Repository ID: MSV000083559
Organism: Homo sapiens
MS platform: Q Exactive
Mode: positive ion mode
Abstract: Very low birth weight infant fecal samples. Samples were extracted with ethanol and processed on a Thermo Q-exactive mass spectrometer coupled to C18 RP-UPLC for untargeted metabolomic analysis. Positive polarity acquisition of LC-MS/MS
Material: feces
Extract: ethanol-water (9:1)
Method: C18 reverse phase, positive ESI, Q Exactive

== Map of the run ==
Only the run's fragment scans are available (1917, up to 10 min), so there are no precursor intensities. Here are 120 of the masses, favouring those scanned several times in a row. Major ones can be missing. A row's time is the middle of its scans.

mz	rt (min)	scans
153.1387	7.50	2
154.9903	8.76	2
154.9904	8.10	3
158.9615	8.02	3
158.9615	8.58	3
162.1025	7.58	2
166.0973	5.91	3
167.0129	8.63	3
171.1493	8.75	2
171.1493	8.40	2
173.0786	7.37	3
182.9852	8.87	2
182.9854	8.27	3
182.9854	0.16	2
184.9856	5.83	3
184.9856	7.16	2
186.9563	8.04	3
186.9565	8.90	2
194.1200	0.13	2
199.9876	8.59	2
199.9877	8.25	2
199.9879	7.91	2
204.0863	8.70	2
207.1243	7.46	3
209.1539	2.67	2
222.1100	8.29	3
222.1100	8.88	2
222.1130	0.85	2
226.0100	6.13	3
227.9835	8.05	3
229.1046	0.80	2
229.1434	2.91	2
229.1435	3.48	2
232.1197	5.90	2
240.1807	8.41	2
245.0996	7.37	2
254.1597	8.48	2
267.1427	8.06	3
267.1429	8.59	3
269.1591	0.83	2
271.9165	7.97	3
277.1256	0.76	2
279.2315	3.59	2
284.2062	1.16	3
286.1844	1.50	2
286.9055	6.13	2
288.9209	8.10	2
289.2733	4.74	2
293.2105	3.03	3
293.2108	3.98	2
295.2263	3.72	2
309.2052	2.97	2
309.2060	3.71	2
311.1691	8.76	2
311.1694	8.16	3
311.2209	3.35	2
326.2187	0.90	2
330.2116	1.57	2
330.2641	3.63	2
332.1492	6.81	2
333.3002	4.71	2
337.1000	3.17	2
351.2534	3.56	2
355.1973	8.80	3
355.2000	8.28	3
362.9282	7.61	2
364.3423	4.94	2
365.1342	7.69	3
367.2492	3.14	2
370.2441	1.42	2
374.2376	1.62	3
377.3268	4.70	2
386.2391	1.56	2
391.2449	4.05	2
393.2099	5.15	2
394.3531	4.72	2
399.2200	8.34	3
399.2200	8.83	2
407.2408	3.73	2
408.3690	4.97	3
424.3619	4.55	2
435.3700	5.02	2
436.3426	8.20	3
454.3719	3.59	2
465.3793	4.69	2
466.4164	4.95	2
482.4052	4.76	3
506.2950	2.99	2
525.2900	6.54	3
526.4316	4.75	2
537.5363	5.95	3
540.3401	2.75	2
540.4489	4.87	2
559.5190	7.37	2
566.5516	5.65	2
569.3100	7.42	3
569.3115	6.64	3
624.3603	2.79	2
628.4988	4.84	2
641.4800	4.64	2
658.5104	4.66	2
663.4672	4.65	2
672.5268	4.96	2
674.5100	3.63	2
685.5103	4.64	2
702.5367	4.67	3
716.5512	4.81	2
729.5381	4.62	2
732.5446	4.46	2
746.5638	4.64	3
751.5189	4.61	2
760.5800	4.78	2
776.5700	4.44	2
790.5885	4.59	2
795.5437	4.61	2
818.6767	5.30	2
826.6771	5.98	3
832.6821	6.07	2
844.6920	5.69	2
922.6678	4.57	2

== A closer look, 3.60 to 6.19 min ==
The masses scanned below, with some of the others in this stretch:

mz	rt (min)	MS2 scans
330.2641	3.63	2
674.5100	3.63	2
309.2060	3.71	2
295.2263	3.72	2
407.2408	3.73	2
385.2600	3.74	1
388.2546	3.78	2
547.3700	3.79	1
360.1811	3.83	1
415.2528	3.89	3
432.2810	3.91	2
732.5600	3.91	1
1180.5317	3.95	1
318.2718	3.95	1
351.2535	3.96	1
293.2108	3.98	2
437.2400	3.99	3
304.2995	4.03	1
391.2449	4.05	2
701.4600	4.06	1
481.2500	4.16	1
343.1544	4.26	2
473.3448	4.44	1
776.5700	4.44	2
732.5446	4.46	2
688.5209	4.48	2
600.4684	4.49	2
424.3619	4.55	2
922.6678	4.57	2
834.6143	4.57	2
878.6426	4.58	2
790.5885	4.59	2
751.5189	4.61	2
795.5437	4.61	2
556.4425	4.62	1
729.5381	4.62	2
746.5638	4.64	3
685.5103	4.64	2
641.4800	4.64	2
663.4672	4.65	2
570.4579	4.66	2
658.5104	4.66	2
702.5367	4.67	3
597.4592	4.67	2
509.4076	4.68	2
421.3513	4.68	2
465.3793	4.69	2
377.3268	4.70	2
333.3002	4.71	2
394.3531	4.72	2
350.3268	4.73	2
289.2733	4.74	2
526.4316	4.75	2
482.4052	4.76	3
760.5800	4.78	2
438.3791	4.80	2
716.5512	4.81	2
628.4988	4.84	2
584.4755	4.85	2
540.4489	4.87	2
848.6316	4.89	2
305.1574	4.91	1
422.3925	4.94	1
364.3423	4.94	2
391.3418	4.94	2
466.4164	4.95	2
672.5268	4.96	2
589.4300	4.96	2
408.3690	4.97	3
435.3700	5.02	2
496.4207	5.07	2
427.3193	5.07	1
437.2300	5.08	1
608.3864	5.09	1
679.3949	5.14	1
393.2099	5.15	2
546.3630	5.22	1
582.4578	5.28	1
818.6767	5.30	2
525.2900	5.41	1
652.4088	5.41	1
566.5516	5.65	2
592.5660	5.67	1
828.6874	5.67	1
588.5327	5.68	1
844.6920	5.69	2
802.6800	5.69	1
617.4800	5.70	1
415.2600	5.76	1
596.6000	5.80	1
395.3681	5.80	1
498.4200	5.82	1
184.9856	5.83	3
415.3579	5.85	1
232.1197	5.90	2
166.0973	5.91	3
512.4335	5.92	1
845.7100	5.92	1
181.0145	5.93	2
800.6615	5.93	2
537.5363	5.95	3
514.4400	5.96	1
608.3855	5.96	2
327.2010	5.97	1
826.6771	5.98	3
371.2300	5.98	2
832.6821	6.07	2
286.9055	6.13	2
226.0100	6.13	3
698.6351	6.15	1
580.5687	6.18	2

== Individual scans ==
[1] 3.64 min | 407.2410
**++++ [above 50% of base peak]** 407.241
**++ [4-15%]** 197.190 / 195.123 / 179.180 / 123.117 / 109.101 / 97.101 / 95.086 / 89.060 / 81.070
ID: Best ion formula, uncertain: C21H36NaO6+.
Annotated peaks:
  81.070 C6H9+
  95.086 C7H11+
  97.101 C7H13+
  109.101 C8H13+
  123.117 C9H15+
  179.180 C13H23+
  195.123 C8H19O5+
  197.190 C13H25O+
  407.241 C21H36NaO6+ precursor

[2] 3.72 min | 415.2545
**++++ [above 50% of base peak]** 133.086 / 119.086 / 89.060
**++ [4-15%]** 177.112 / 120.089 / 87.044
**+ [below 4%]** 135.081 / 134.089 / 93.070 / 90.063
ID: [M+H]+ of C18H38O10, probably Nonaethylene glycol, OCCOCCOCCOCCOCCOCCOCCOCCOCCO. Likely class: Organooxygen compounds.
Annotated peaks:
  87.044 C4H7O2+
  89.060 C4H9O2+
  119.086 C9H11+
Structure candidates for C18H38O10 [M+H]+, most likely first:
  Nonaethylene glycol, OCCOCCOCCOCCOCCOCCOCCOCCOCCO: 70%
  none of these: 30%

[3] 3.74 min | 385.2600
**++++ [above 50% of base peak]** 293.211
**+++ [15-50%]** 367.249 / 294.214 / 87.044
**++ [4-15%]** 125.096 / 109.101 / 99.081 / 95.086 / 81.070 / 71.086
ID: Tentatively the lipid MG 18:3;O2 (C21H36O6, [M+H]+).
Annotated peaks:
  71.086 C5H11+
  81.070 C6H9+
  87.044 C4H7O2+
  95.086 C7H11+
  99.081 C6H11O+
  109.101 C8H13+
  125.096 C8H13O+
  293.211 C18H29O3+ (C3H8O3 lost)
  367.249 C21H35O5+ (H2O lost)

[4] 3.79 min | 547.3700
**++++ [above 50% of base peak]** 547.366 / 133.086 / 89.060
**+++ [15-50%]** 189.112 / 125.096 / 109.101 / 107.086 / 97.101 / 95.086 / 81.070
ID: Small ions: 109.101 C8H13+, 107.086 C8H11+, 97.101 C7H13+, 95.086 C7H11+, 89.060 C4H9O2+, 81.070 C6H9+. Possible markers: 89.060 (polyethylene glycol unit). Formula: undetermined. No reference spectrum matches.

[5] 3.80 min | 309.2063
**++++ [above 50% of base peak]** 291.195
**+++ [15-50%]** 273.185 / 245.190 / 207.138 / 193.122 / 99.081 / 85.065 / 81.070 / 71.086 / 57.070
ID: Tentatively the lipid FA 18:4;O2 (C18H28O4, [M+H]+).
Annotated peaks:
  57.070 C4H9+
  71.086 C5H11+
  81.070 C6H9+
  85.065 C5H9O+
  99.081 C6H11O+
  193.122 C12H17O2+ (C6H12O2 lost)
  207.138 C13H19O2+ (C5H10O2 lost)
  245.190 C17H25O+ (CH2O2 + H2O lost)
  273.185 C18H25O2+ (2 H2O lost)
  291.195 C18H27O3+ (H2O lost)

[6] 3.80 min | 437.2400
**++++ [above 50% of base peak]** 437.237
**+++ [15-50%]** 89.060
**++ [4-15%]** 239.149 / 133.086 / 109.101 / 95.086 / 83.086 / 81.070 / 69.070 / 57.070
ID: Small ions: 109.101 C8H13+, 95.086 C7H11+, 89.060 C4H9O2+, 83.086 C6H11+, 81.070 C6H9+, 69.070 C5H9+, 57.070 C4H9+. Possible markers: 89.060 (polyethylene glycol unit). Candidate ion formulas, none certain: C20H37O10+, score 0.24. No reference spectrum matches.

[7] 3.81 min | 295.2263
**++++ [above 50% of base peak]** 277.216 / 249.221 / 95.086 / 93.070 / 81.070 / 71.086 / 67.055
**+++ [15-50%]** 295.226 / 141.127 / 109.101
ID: Tentatively the lipid FA 18:3;O (C18H30O3, [M+H]+).
Annotated peaks:
  67.055 C5H7+
  71.086 C5H11+
  81.070 C6H9+
  93.070 C7H9+
  95.086 C7H11+
  109.101 C8H13+ (C10H18O3 lost)
  141.127 C9H17O+ (C9H14O2 lost)
  249.221 C17H29O+ (CH2O2 lost)
  277.216 C18H29O2+ (H2O lost)
  295.226 C18H31O3+ precursor

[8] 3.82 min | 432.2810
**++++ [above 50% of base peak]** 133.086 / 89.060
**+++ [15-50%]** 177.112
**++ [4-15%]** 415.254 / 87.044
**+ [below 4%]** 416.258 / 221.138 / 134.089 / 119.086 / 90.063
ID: [M+NH4]+ of C18H38O10, probably Nonaethylene glycol, OCCOCCOCCOCCOCCOCCOCCOCCOCCO. Likely class: Organooxygen compounds.
Annotated peaks:
  87.044 C4H7O2+
  89.060 C4H9O2+
  415.254 C18H39O10+ (NH3 lost)
Structure candidates for C18H38O10 [M+NH4]+, most likely first:
  Nonaethylene glycol, OCCOCCOCCOCCOCCOCCOCCOCCOCCO: 88%
  none of these: 12%

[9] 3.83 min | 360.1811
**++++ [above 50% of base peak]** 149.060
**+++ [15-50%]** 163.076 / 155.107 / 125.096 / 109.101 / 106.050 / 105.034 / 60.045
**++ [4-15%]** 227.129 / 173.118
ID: Best ion formula, uncertain: C20H26NO5+.
Annotated peaks:
  60.045 C2H6NO+
  105.034 C7H5O+
  106.050 C3H8NO3+
  109.101 C8H13+
  125.096 C8H13O+
  149.060 C9H9O2+
  155.107 C9H15O2+
  163.076 C10H11O2+ (C10H15NO3 lost)
  173.118 C9H17O3+ (C11H9NO2 lost)
  227.129 C12H19O4+ (C8H7NO lost)

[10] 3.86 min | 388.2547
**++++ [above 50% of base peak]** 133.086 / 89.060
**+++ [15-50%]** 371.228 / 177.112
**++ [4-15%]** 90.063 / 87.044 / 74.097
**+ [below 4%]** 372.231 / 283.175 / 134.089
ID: [M+NH4]+ of C16H34O9, probably Octaethylene glycol, OCCOCCOCCOCCOCCOCCOCCOCCO. Likely class: Organooxygen compounds.
Annotated peaks:
  87.044 C4H7O2+
  89.060 C4H9O2+
  371.228 C16H35O9+ (NH3 lost)
Structure candidates for C16H34O9 [M+NH4]+, most likely first:
  Octaethylene glycol, OCCOCCOCCOCCOCCOCCOCCOCCO: 89%
  none of these: 11%

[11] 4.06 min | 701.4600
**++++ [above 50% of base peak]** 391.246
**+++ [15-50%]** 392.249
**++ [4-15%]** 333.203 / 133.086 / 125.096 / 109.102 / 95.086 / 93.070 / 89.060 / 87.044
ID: Small ions: 95.086 C7H11+, 89.060 C4H9O2+. Formula: undetermined. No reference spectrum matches.

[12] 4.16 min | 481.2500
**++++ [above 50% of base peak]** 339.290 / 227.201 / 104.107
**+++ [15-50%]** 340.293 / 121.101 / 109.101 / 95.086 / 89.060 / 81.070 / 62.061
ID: Small ions: 121.101 C9H13+, 109.101 C8H13+, 104.107 C5H14NO+, 95.086 C7H11+, 89.060 C4H9O2+, 81.070 C6H9+, 62.061 C2H8NO+. Possible markers: 104.107 (choline), 89.060 (polyethylene glycol unit). Formula: undetermined. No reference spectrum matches.

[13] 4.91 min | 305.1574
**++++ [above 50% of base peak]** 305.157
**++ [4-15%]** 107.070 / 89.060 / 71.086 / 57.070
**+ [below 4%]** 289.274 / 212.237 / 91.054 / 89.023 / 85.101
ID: [M+Na]+ of C12H26O7, probably Hexaethylene glycol, OCCOCCOCCOCCOCCOCCO. Likely class: Organooxygen compounds. Another ion of the same compound would help confirm this.
Annotated peaks:
  57.070 C4H9+
  71.086 C5H11+
  85.101 C6H13+
  89.023 C3H5O3+
  89.060 C4H9O2+
  91.054 C7H7+
  107.070 C4H11O3+ (C8H15NaO4 lost)
  305.157 C12H26NaO7+ precursor

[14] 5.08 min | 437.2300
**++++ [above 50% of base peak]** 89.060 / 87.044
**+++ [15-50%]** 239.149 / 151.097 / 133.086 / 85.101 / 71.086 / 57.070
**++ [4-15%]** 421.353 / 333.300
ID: Small ions: 89.060 C4H9O2+, 87.044 C4H7O2+, 85.101 C6H13+, 71.086 C5H11+, 57.070 C4H9+. Possible markers: 89.060 (polyethylene glycol unit). Candidate ion formulas, none certain: C20H38O8P+, score 0.30. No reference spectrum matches. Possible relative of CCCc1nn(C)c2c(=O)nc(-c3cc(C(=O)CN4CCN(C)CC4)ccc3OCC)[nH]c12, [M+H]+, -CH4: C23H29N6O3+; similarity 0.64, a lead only.

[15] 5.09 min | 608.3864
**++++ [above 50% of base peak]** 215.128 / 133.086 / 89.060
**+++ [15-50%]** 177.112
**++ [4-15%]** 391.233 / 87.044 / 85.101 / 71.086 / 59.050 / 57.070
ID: [M+NH4]+ of C26H54O14, probably HO-PEG13-OH, OCCOCCOCCOCCOCCOCCOCCOCCOCCOCCOCCOCCOCCO.
Annotated peaks:
  57.070 C4H9+
  59.050 C3H7O+
  71.086 C5H11+
  85.101 C6H13+
  87.044 C4H7O2+
  89.060 C4H9O2+
  215.128 C11H19O4+
Structure candidates for C26H54O14 [M+NH4]+, most likely first:
  HO-PEG13-OH, OCCOCCOCCOCCOCCOCCOCCOCCOCCOCCOCCOCCOCCO: 76%
  none of these: 24%

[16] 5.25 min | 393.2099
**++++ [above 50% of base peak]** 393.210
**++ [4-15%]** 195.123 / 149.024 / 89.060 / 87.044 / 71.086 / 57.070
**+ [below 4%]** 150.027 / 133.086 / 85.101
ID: [M+Na]+ of C16H34O9, probably Octaethylene glycol, OCCOCCOCCOCCOCCOCCOCCOCCO. Another ion of the same compound would help confirm this.
Annotated peaks:
  57.070 C4H9+
  71.086 C5H11+
  85.101 C6H13+
  87.044 C4H7O2+
  89.060 C4H9O2+
  149.024 C8H5O3+
  195.123 C8H19O5+ (C8H15NaO4 lost)
  393.210 C16H34NaO9+ precursor

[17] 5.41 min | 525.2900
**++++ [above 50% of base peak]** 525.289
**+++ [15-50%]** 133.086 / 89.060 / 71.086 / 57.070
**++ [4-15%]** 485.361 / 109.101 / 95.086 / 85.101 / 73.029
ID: [M+Na]+ of C22H46O12, probably undecaethylene glycol, OCCOCCOCCOCCOCCOCCOCCOCCOCCOCCOCCO. Likely class: Organooxygen compounds. Another ion of the same compound would help confirm this.
Annotated peaks:
  57.070 C4H9+
  71.086 C5H11+
  73.029 C3H5O2+
  85.101 C6H13+
  89.060 C4H9O2+
  95.086 C7H11+
  109.101 C8H13+
  525.289 C22H46NaO12+ precursor

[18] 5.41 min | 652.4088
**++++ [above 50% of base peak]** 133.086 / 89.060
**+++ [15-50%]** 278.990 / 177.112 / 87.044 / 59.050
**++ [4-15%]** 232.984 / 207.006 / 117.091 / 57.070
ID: [M+NH4]+ of C28H58O15, probably HO-PEG14-OH, OCCOCCOCCOCCOCCOCCOCCOCCOCCOCCOCCOCCOCCOCCO. Likely class: Organooxygen compounds.
Annotated peaks:
  57.070 C4H9+
  59.050 C3H7O+
  87.044 C4H7O2+
  89.060 C4H9O2+
  117.091 C6H13O2+
Structure candidates for C28H58O15 [M+NH4]+, most likely first:
  HO-PEG14-OH, OCCOCCOCCOCCOCCOCCOCCOCCOCCOCCOCCOCCOCCOCCO: 83%
  none of these: 17%

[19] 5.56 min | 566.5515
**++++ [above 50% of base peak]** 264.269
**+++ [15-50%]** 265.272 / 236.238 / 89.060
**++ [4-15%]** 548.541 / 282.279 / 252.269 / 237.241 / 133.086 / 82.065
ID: [M+H]+ of Cer 36:1;O2, C36H71NO3 (rule-based lipid annotation). Only the total of carbons and double bonds is known.
Annotated peaks:
  82.065 C5H8N+
  236.238 C16H30N+
  252.269 C17H34N+
  264.269 C18H34N+
  282.279 C18H36NO+
  548.541 C36H70NO2+ (H2O lost)

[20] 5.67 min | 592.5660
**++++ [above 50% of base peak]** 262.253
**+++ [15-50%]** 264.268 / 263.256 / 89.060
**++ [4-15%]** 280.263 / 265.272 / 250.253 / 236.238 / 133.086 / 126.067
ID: ceramide; Cer 38:2;O2; C38H73NO3; [M+H]+. Sum composition; the individual chains are not resolved.
Annotated peaks:
  236.238 C16H30N+
  250.253 C17H32N+
  262.253 C18H32N+
  264.268 C18H34N+
  280.263 C18H34NO+

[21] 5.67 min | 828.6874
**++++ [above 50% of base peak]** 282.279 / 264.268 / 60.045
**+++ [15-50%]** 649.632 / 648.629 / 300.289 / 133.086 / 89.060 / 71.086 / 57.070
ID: Likely the lipid HexCer 42:1;O3 (C48H93NO9, [M+H]+).
Annotated peaks:
  57.070 C4H9+
  60.045 C2H6NO+
  71.086 C5H11+
  264.268 C18H34N+
  282.279 C18H36NO+
  300.289 C18H38NO2+
  648.629 C42H82NO3+ (C6H12O6 lost)
  649.632 C46H81O+

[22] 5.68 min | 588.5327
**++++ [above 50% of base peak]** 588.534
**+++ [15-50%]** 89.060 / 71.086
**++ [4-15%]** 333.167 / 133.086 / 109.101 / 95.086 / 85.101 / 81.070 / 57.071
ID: Comes out with scan 19, and the two masses fit one molecule, C36H71NO3, as [M+H]+ there and [M+Na]+ here. So this ion is probably C36H71NNaO3+.
Annotated peaks:
  57.071 C4H9+
  71.086 C5H11+
  81.070 C6H9+
  85.101 C6H13+
  95.086 C7H11+
  109.101 C8H13+
  588.534 C36H71NNaO3+ precursor

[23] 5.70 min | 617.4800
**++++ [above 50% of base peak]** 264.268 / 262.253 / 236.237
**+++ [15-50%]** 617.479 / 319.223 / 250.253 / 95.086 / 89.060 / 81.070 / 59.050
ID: Small ions: 95.086 C7H11+, 89.060 C4H9O2+, 81.070 C6H9+, 59.050 C3H7O+. Possible markers: 89.060 (polyethylene glycol unit). Formula: undetermined. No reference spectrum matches.

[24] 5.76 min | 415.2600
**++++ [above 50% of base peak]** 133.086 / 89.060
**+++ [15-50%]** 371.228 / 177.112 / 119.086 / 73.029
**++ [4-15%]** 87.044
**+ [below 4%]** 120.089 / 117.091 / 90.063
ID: Candidate ion formulas, none certain: C22H40O5P+, score 0.58. The first would be C22H39O5P as [M+H]+. If C22H40O5P+: assigned ions: 119.086 C9H11+, 87.044 C4H7O2+, 73.029 C3H5O2+. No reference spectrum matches.

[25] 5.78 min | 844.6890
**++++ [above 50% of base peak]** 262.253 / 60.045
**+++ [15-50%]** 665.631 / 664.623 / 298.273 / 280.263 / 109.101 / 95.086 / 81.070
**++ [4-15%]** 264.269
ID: Tentatively the lipid HexCer 42:1;O4 (C48H93NO10, [M+H]+).
Annotated peaks:
  60.045 C2H6NO+
  81.070 C6H9+
  95.086 C7H11+
  109.101 C8H13+
  262.253 C18H32N+
  264.269 C18H34N+
  280.263 C18H34NO+
  298.273 C18H36NO2+
  664.623 C42H82NO4+ (C6H12O6 lost)

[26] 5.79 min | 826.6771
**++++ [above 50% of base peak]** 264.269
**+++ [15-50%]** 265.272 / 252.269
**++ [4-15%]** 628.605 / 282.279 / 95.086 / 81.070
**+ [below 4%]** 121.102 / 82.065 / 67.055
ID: Likely the lipid HexCer 42:2;O3 (C48H91NO9, [M+H]+).
Annotated peaks:
  81.070 C6H9+
  95.086 C7H11+
  252.269 C17H34N+
  264.269 C18H34N+
  282.279 C18H36NO+
  628.605 C42H78NO2+ (C6H14O7 lost)

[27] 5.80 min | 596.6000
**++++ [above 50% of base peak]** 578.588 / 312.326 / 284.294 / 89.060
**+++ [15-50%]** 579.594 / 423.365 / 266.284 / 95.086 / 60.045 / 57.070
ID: Tentatively the lipid Cer 38:0;O2 (C38H77NO3, [M+H]+).
Annotated peaks:
  57.070 C4H9+
  60.045 C2H6NO+
  95.086 C7H11+
  266.284 C18H36N+
  284.294 C18H38NO+
  312.326 C20H42NO+
  578.588 C38H76NO2+ (H2O lost)

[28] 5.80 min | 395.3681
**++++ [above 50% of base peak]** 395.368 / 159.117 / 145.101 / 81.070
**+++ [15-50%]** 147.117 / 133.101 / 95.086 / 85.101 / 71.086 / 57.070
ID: C29H47+; most likely C29H50O2 as [M+H-2H2O]+. No structure assigned. Likely class: Steroids and steroid derivatives.
Annotated peaks:
  57.070 C4H9+
  71.086 C5H11+
  81.070 C6H9+
  85.101 C6H13+
  95.086 C7H11+
  145.101 C11H13+
  147.117 C11H15+
  159.117 C12H15+
  395.368 C29H47+ precursor

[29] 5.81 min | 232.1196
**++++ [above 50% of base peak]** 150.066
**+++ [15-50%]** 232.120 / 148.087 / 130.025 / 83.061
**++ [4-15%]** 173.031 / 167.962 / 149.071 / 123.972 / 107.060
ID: C11H14N5O+; most likely C11H13N5O as [M+H]+. No structure assigned.
Annotated peaks:
  83.061 C4H7N2+ (C7H7N3O lost)
  107.060 C6H7N2+ (C5H7N3O lost)
  148.087 C8H10N3+ (C3H4N2O lost)
  149.071 C8H9N2O+ (C3H5N3 lost)
  150.066 C7H8N3O+ (C4H6N2 lost)
  232.120 C11H14N5O+ precursor

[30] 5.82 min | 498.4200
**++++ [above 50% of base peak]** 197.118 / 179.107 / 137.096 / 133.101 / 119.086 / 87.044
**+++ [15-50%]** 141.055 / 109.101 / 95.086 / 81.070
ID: Small ions: 119.086 C9H11+, 109.101 C8H13+, 95.086 C7H11+, 87.044 C4H7O2+, 81.070 C6H9+. Formula: undetermined. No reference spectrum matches.

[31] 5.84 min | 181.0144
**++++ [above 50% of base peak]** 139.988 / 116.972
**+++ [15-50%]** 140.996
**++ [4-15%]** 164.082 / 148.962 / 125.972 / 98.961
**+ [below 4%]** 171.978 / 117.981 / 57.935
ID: Likely inorganic or metal-containing ion.

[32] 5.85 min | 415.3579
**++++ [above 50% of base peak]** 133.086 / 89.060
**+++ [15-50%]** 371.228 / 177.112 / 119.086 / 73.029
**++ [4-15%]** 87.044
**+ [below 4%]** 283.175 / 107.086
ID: C28H47O2+; most likely C28H46O2 as [M+H]+. No structure assigned. Likely class: Steroids and steroid derivatives. This scan alone may not settle the call.
Annotated peaks:
  73.029 C3H5O2+
  87.044 C4H7O2+
  119.086 C9H11+
Structure candidates for C28H46O2 [M+H]+, most likely first:
  7-Ketocampesterol, CC(C)C(C)CCC(C)C1CCC2C3C(=O)C=C4CC(O)CCC4(C)C3CCC12C: 13%
  CCC(CCCC1CCC2C3C(=O)C=C4CC(O)CCC4(C)C3CCC12C)C(C)C: 8%
  CC(CCCC(C)(C)C)C1CCC2C3C(=O)C=C4CC(O)CCC4(C)C3CCC12C: 5%
  CC(C)C(C)CCC(C)C1CCC2C3C(=O)C(=O)C4CCCCC4(C)C3CCC12C: 3%
  none of these: 71%

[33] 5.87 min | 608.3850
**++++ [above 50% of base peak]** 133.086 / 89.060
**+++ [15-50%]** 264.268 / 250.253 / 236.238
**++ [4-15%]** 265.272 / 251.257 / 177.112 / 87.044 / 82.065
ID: The ion is C26H58NO14+. Likely class: Organooxygen compounds.
Annotated peaks:
  87.044 C4H7O2+
  89.060 C4H9O2+
  236.238 C16H30N+
  250.253 C17H32N+
  264.268 C18H34N+

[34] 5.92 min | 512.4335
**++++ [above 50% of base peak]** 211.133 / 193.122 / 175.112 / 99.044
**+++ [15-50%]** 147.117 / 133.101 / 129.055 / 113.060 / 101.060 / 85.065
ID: C30H58NO5+; most likely C30H54O5 as [M+NH4]+. No structure assigned.
Annotated peaks:
  85.065 C5H9O+
  99.044 C5H7O2+
  101.060 C5H9O2+
  113.060 C6H9O2+
  129.055 C6H9O3+
  147.117 C11H15+
  175.112 C12H15O+
  193.122 C12H17O2+
  211.133 C12H19O3+

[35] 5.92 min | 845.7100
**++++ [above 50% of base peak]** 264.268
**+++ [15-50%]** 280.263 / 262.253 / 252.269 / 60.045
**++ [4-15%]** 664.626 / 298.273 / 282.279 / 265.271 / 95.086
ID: Small ions: 95.086 C7H11+, 60.045 C2H6NO+. Formula: undetermined. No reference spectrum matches.

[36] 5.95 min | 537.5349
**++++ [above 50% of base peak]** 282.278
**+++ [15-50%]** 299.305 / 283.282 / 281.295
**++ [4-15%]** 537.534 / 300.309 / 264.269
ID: [M+H]+ of C34H68N2O2; a weak lead is N-[2-(hexadecanoylamino)ethyl]hexadecanamide, CCCCCCCCCCCCCCCC(=O)NCCNC(=O)CCCCCCCCCCCCCCC or something close to it. Likely class: Fatty Acyls.
Annotated peaks:
  264.269 C18H34N+
  281.295 C18H37N2+
  282.278 C18H36NO+
  299.305 C18H39N2O+
  537.534 C34H69N2O2+ precursor

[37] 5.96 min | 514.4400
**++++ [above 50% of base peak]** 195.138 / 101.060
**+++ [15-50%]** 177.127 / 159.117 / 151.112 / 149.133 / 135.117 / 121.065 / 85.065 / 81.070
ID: Small ions: 159.117 C12H15+, 149.133 C11H17+, 135.117 C10H15+, 81.070 C6H9+. Formula: undetermined. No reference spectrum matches.

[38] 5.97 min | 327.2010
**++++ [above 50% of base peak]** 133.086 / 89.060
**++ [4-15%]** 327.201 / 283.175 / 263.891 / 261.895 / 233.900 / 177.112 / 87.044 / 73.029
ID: [M+H]+ of C14H30O8; best candidate, uncertain: heptaethylene glycol, OCCOCCOCCOCCOCCOCCOCCO. Likely class: Organooxygen compounds.
Annotated peaks:
  73.029 C3H5O2+
  87.044 C4H7O2+
  89.060 C4H9O2+
  283.175 C12H27O7+ (C2H4O lost)
  327.201 C14H31O8+ precursor
Structure candidates for C14H30O8 [M+H]+, most likely first:
  heptaethylene glycol, OCCOCCOCCOCCOCCOCCOCCO: 57%
  none of these: 43%

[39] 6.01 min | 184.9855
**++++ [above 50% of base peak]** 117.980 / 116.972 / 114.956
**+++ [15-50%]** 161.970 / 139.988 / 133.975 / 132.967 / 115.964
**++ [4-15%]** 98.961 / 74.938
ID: Likely inorganic or metal-containing ion.

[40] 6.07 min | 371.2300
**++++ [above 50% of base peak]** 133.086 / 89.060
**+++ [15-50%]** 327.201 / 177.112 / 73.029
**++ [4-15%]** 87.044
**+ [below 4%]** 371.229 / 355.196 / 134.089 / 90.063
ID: [M+H]+ of C16H34O9; best candidate, uncertain: Octaethylene glycol, OCCOCCOCCOCCOCCOCCOCCOCCO.
Annotated peaks:
  73.029 C3H5O2+
  87.044 C4H7O2+
  89.060 C4H9O2+
  327.201 C14H31O8+ (C2H4O lost)
  371.229 C16H35O9+ precursor
Structure candidates for C16H34O9 [M+H]+, most likely first:
  Octaethylene glycol, OCCOCCOCCOCCOCCOCCOCCOCCO: 66%
  none of these: 34%

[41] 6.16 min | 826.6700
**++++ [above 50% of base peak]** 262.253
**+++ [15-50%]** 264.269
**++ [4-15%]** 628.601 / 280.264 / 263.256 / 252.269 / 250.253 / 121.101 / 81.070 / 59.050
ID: C48H92NO9+; most likely C48H91NO9 as [M+H]+. No structure assigned. This scan alone may not settle the call.
Annotated peaks:
  59.050 C3H7O+
  81.070 C6H9+
  121.101 C9H13+
  250.253 C17H32N+
  252.269 C17H34N+
  262.253 C18H32N+
  264.269 C18H34N+
  280.264 C18H34NO+
  628.601 C42H78NO2+ (C6H14O7 lost)

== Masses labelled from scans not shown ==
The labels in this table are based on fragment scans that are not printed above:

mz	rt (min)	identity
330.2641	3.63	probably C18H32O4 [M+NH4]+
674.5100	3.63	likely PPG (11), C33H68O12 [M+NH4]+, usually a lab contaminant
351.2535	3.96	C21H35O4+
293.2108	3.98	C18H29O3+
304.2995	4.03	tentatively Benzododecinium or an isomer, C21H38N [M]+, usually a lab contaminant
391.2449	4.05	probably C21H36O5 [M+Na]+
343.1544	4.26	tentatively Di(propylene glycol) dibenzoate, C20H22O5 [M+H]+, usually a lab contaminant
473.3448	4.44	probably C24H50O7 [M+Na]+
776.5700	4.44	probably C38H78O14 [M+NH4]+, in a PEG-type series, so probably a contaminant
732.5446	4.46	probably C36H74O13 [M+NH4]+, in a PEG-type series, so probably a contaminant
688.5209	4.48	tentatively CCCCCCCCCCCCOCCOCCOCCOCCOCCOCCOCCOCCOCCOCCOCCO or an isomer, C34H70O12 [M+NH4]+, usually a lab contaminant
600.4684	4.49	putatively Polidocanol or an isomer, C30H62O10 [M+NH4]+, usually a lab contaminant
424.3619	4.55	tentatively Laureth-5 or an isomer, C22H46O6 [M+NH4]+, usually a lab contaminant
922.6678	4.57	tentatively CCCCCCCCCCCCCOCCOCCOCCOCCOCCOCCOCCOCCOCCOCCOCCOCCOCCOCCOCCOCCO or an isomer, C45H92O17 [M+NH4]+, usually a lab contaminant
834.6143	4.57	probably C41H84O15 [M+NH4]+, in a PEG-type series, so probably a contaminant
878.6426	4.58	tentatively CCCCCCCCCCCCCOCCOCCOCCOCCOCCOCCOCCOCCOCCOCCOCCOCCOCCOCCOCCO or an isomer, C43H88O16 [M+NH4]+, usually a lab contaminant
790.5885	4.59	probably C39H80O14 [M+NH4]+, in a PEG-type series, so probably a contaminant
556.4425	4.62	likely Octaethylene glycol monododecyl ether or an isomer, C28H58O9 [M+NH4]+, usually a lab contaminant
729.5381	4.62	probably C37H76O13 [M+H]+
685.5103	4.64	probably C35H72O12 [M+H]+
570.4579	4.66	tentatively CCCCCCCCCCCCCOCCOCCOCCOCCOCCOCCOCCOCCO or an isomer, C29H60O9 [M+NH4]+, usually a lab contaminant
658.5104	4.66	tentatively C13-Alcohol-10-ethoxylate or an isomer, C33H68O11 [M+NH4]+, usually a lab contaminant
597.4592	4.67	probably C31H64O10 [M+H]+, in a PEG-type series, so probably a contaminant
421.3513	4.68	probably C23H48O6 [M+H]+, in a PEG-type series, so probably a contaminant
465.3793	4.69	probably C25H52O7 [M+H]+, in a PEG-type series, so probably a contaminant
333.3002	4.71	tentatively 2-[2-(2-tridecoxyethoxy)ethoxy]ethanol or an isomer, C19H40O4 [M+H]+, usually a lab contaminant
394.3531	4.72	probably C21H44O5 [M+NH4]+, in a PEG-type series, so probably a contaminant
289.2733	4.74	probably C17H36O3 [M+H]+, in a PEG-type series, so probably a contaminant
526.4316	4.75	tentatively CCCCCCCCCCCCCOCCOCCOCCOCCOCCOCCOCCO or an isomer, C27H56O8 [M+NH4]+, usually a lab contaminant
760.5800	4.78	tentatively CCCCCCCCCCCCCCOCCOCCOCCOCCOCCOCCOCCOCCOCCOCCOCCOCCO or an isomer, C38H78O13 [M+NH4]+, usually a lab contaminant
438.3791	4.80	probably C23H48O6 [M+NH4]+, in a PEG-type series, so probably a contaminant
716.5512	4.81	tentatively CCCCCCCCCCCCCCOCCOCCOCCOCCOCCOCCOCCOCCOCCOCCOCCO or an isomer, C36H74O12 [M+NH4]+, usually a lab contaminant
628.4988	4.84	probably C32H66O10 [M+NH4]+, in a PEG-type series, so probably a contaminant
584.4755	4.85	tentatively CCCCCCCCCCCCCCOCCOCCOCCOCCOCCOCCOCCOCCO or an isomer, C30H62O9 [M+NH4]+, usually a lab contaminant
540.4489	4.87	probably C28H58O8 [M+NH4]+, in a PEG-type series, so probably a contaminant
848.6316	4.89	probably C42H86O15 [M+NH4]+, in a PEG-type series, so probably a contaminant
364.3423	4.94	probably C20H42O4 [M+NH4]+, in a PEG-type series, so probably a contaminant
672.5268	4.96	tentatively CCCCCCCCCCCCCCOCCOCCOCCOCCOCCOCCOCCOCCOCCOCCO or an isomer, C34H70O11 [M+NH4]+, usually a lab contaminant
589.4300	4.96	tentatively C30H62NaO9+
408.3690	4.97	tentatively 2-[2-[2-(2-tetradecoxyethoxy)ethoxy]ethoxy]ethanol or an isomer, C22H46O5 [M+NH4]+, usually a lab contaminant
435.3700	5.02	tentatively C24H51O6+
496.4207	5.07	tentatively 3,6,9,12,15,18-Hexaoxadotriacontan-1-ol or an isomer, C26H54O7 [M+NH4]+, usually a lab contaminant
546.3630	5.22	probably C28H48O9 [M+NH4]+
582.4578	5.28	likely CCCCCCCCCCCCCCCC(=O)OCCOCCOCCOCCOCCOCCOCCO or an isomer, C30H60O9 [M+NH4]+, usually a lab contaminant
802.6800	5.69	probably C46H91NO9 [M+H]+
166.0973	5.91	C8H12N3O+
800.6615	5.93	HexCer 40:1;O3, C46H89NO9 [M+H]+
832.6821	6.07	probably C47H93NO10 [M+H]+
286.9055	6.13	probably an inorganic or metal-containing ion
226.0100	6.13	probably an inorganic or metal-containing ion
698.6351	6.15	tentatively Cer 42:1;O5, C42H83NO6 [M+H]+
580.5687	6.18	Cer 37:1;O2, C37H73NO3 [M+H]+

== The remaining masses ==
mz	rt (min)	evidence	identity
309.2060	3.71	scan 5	tentatively FA 18:4;O2, C18H28O4 [M+H]+
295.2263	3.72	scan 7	tentatively FA 18:3;O, C18H30O3 [M+H]+
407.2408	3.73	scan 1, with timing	probably [M+Na]+ of the molecule that gives 385.2600 (tentatively MG 18:3;O2)
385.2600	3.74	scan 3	tentatively MG 18:3;O2, C21H36O6 [M+H]+
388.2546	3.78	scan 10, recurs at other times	likely Octaethylene glycol, C16H34O9 [M+NH4]+, usually a lab contaminant (perhaps background, or a peak's tail)
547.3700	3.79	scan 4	unlabelled
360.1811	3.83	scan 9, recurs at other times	tentatively C20H26NO5+ (perhaps background, or a peak's tail)
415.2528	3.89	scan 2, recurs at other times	likely Nonaethylene glycol, C18H38O10 [M+H]+, usually a lab contaminant (perhaps background, or a peak's tail)
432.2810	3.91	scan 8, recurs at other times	likely Nonaethylene glycol, C18H38O10 [M+NH4]+, usually a lab contaminant (perhaps background, or a peak's tail)
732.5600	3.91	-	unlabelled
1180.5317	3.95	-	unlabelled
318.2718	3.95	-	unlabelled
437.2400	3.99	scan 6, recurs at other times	unlabelled (perhaps background, or a peak's tail)
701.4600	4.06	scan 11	unlabelled
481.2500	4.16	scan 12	unlabelled
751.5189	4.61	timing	probably [M+Na]+ of the molecule that gives 729.5381 (C37H76O13)
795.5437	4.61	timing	probably [M+Na]+ of the molecule that gives 790.5885 (C39H80O14), in a PEG-type series, so probably a contaminant
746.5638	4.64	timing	probably [M+NH4]+ of the molecule that gives 729.5381 (C37H76O13)
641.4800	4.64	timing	probably [M+H]+ of the molecule that gives 658.5104 (tentatively C13-Alcohol-10-ethoxylate or an isomer), usually a lab contaminant
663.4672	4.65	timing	probably [M+Na]+ of the molecule that gives 658.5104 (tentatively C13-Alcohol-10-ethoxylate or an isomer), usually a lab contaminant
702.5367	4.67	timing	probably [M+NH4]+ of the molecule that gives 685.5103 (C35H72O12)
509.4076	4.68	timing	probably [M+H]+ of the molecule that gives 526.4316 (tentatively CCCCCCCCCCCCCOCCOCCOCCOCCOCCOCCOCCO or an isomer), usually a lab contaminant
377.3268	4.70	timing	probably [M+H]+ of the molecule that gives 394.3531 (C21H44O5), in a PEG-type series, so probably a contaminant
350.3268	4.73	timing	probably [M+NH4]+ of the molecule that gives 333.3002 (tentatively 2-[2-(2-tridecoxyethoxy)ethoxy]ethanol or an isomer), usually a lab contaminant
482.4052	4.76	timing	probably [M+NH4]+ of the molecule that gives 465.3793 (C25H52O7), in a PEG-type series, so probably a contaminant
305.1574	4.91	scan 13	likely Hexaethylene glycol, C12H26O7 [M+Na]+, usually a lab contaminant
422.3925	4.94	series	likely an ethoxylated polymer, one of a series 44.026 Da apart in neutral mass
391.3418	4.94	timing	probably [M+H]+ of the molecule that gives 408.3690 (C22H46O5), usually a lab contaminant
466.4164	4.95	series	likely an ethoxylated polymer, one of a series 44.026 Da apart in neutral mass
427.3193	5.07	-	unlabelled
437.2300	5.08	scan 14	unlabelled
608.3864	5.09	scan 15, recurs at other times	likely HO-PEG13-OH, C26H54O14 [M+NH4]+, usually a lab contaminant (perhaps background, or a peak's tail)
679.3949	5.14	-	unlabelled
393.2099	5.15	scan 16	likely Octaethylene glycol, C16H34O9 [M+Na]+, usually a lab contaminant
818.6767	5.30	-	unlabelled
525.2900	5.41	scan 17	likely undecaethylene glycol, C22H46O12 [M+Na]+, usually a lab contaminant
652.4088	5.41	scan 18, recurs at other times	likely HO-PEG14-OH, C28H58O15 [M+NH4]+, usually a lab contaminant (perhaps background, or a peak's tail)
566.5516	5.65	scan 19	Cer 36:1;O2, C36H71NO3 [M+H]+
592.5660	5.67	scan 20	Cer 38:2;O2, C38H73NO3 [M+H]+
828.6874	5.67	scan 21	likely HexCer 42:1;O3, C48H93NO9 [M+H]+
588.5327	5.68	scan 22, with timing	probably [M+Na]+ of the molecule that gives 566.5516 (Cer 36:1;O2)
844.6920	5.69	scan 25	tentatively HexCer 42:1;O4, C48H93NO10 [M+H]+
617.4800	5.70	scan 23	unlabelled
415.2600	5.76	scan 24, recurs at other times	unlabelled (perhaps background, or a peak's tail)
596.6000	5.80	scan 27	tentatively Cer 38:0;O2, C38H77NO3 [M+H]+
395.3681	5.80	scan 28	probably C29H50O2 [M+H-2H2O]+
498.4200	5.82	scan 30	unlabelled
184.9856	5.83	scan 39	probably an inorganic or metal-containing ion
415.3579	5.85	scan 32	probably C28H46O2 [M+H]+
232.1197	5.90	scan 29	probably C11H13N5O [M+H]+
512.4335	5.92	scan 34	probably C30H54O5 [M+NH4]+
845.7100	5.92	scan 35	unlabelled
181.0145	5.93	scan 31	probably an inorganic or metal-containing ion
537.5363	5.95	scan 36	tentatively N-[2-(hexadecanoylamino)ethyl]hexadecanamide or an isomer, C34H68N2O2 [M+H]+, usually a lab contaminant
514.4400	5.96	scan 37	unlabelled
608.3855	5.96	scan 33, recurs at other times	C26H58NO14+ (perhaps background, or a peak's tail)
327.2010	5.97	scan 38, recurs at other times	tentatively heptaethylene glycol, C14H30O8 [M+H]+, usually a lab contaminant (perhaps background, or a peak's tail)
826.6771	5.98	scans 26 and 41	likely HexCer 42:2;O3, C48H91NO9 [M+H]+
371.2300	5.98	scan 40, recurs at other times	tentatively Octaethylene glycol, C16H34O9 [M+H]+, usually a lab contaminant (perhaps background, or a peak's tail)

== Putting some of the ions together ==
- At 3.74 min, 2 masses probably come from one molecule, tentatively MG 18:3;O2 (C21H36O6): 385.2600 [M+H]+ and 407.2408 [M+Na]+.
- At 4.59 min, 2 masses probably come from one molecule, C39H80O14, in a PEG-type series, so probably a contaminant: 790.5885 [M+NH4]+ and 795.5437 [M+Na]+.
- At 4.62 min, 3 masses probably come from one molecule, C37H76O13: 729.5381 [M+H]+, 751.5189 [M+Na]+ and 746.5638 [M+NH4]+.
- At 4.64 min, 2 masses probably come from one molecule, C35H72O12: 685.5103 [M+H]+ and 702.5367 [M+NH4]+.
- At 4.66 min, 3 masses probably come from one molecule, tentatively C13-Alcohol-10-ethoxylate or an isomer (C33H68O11), usually a lab contaminant: 658.5104 [M+NH4]+, 641.4800 [M+H]+ and 663.4672 [M+Na]+.
- At 4.69 min, 2 masses probably come from one molecule, C25H52O7, in a PEG-type series, so probably a contaminant: 465.3793 [M+H]+ and 482.4052 [M+NH4]+.
- At 4.71 min, 2 masses probably come from one molecule, tentatively 2-[2-(2-tridecoxyethoxy)ethoxy]ethanol or an isomer (C19H40O4), usually a lab contaminant: 333.3002 [M+H]+ and 350.3268 [M+NH4]+.
- At 4.72 min, 2 masses probably come from one molecule, C21H44O5, in a PEG-type series, so probably a contaminant: 394.3531 [M+NH4]+ and 377.3268 [M+H]+.
- At 4.75 min, 2 masses probably come from one molecule, tentatively CCCCCCCCCCCCCOCCOCCOCCOCCOCCOCCOCCO or an isomer (C27H56O8), usually a lab contaminant: 526.4316 [M+NH4]+ and 509.4076 [M+H]+.
- At 4.97 min, 2 masses probably come from one molecule, tentatively 2-[2-[2-(2-tetradecoxyethoxy)ethoxy]ethoxy]ethanol or an isomer (C22H46O5), usually a lab contaminant: 408.3690 [M+NH4]+ and 391.3418 [M+H]+.
- At 5.65 min, 2 masses probably come from one molecule, Cer 36:1;O2 (C36H71NO3): 566.5516 [M+H]+ and 588.5327 [M+Na]+.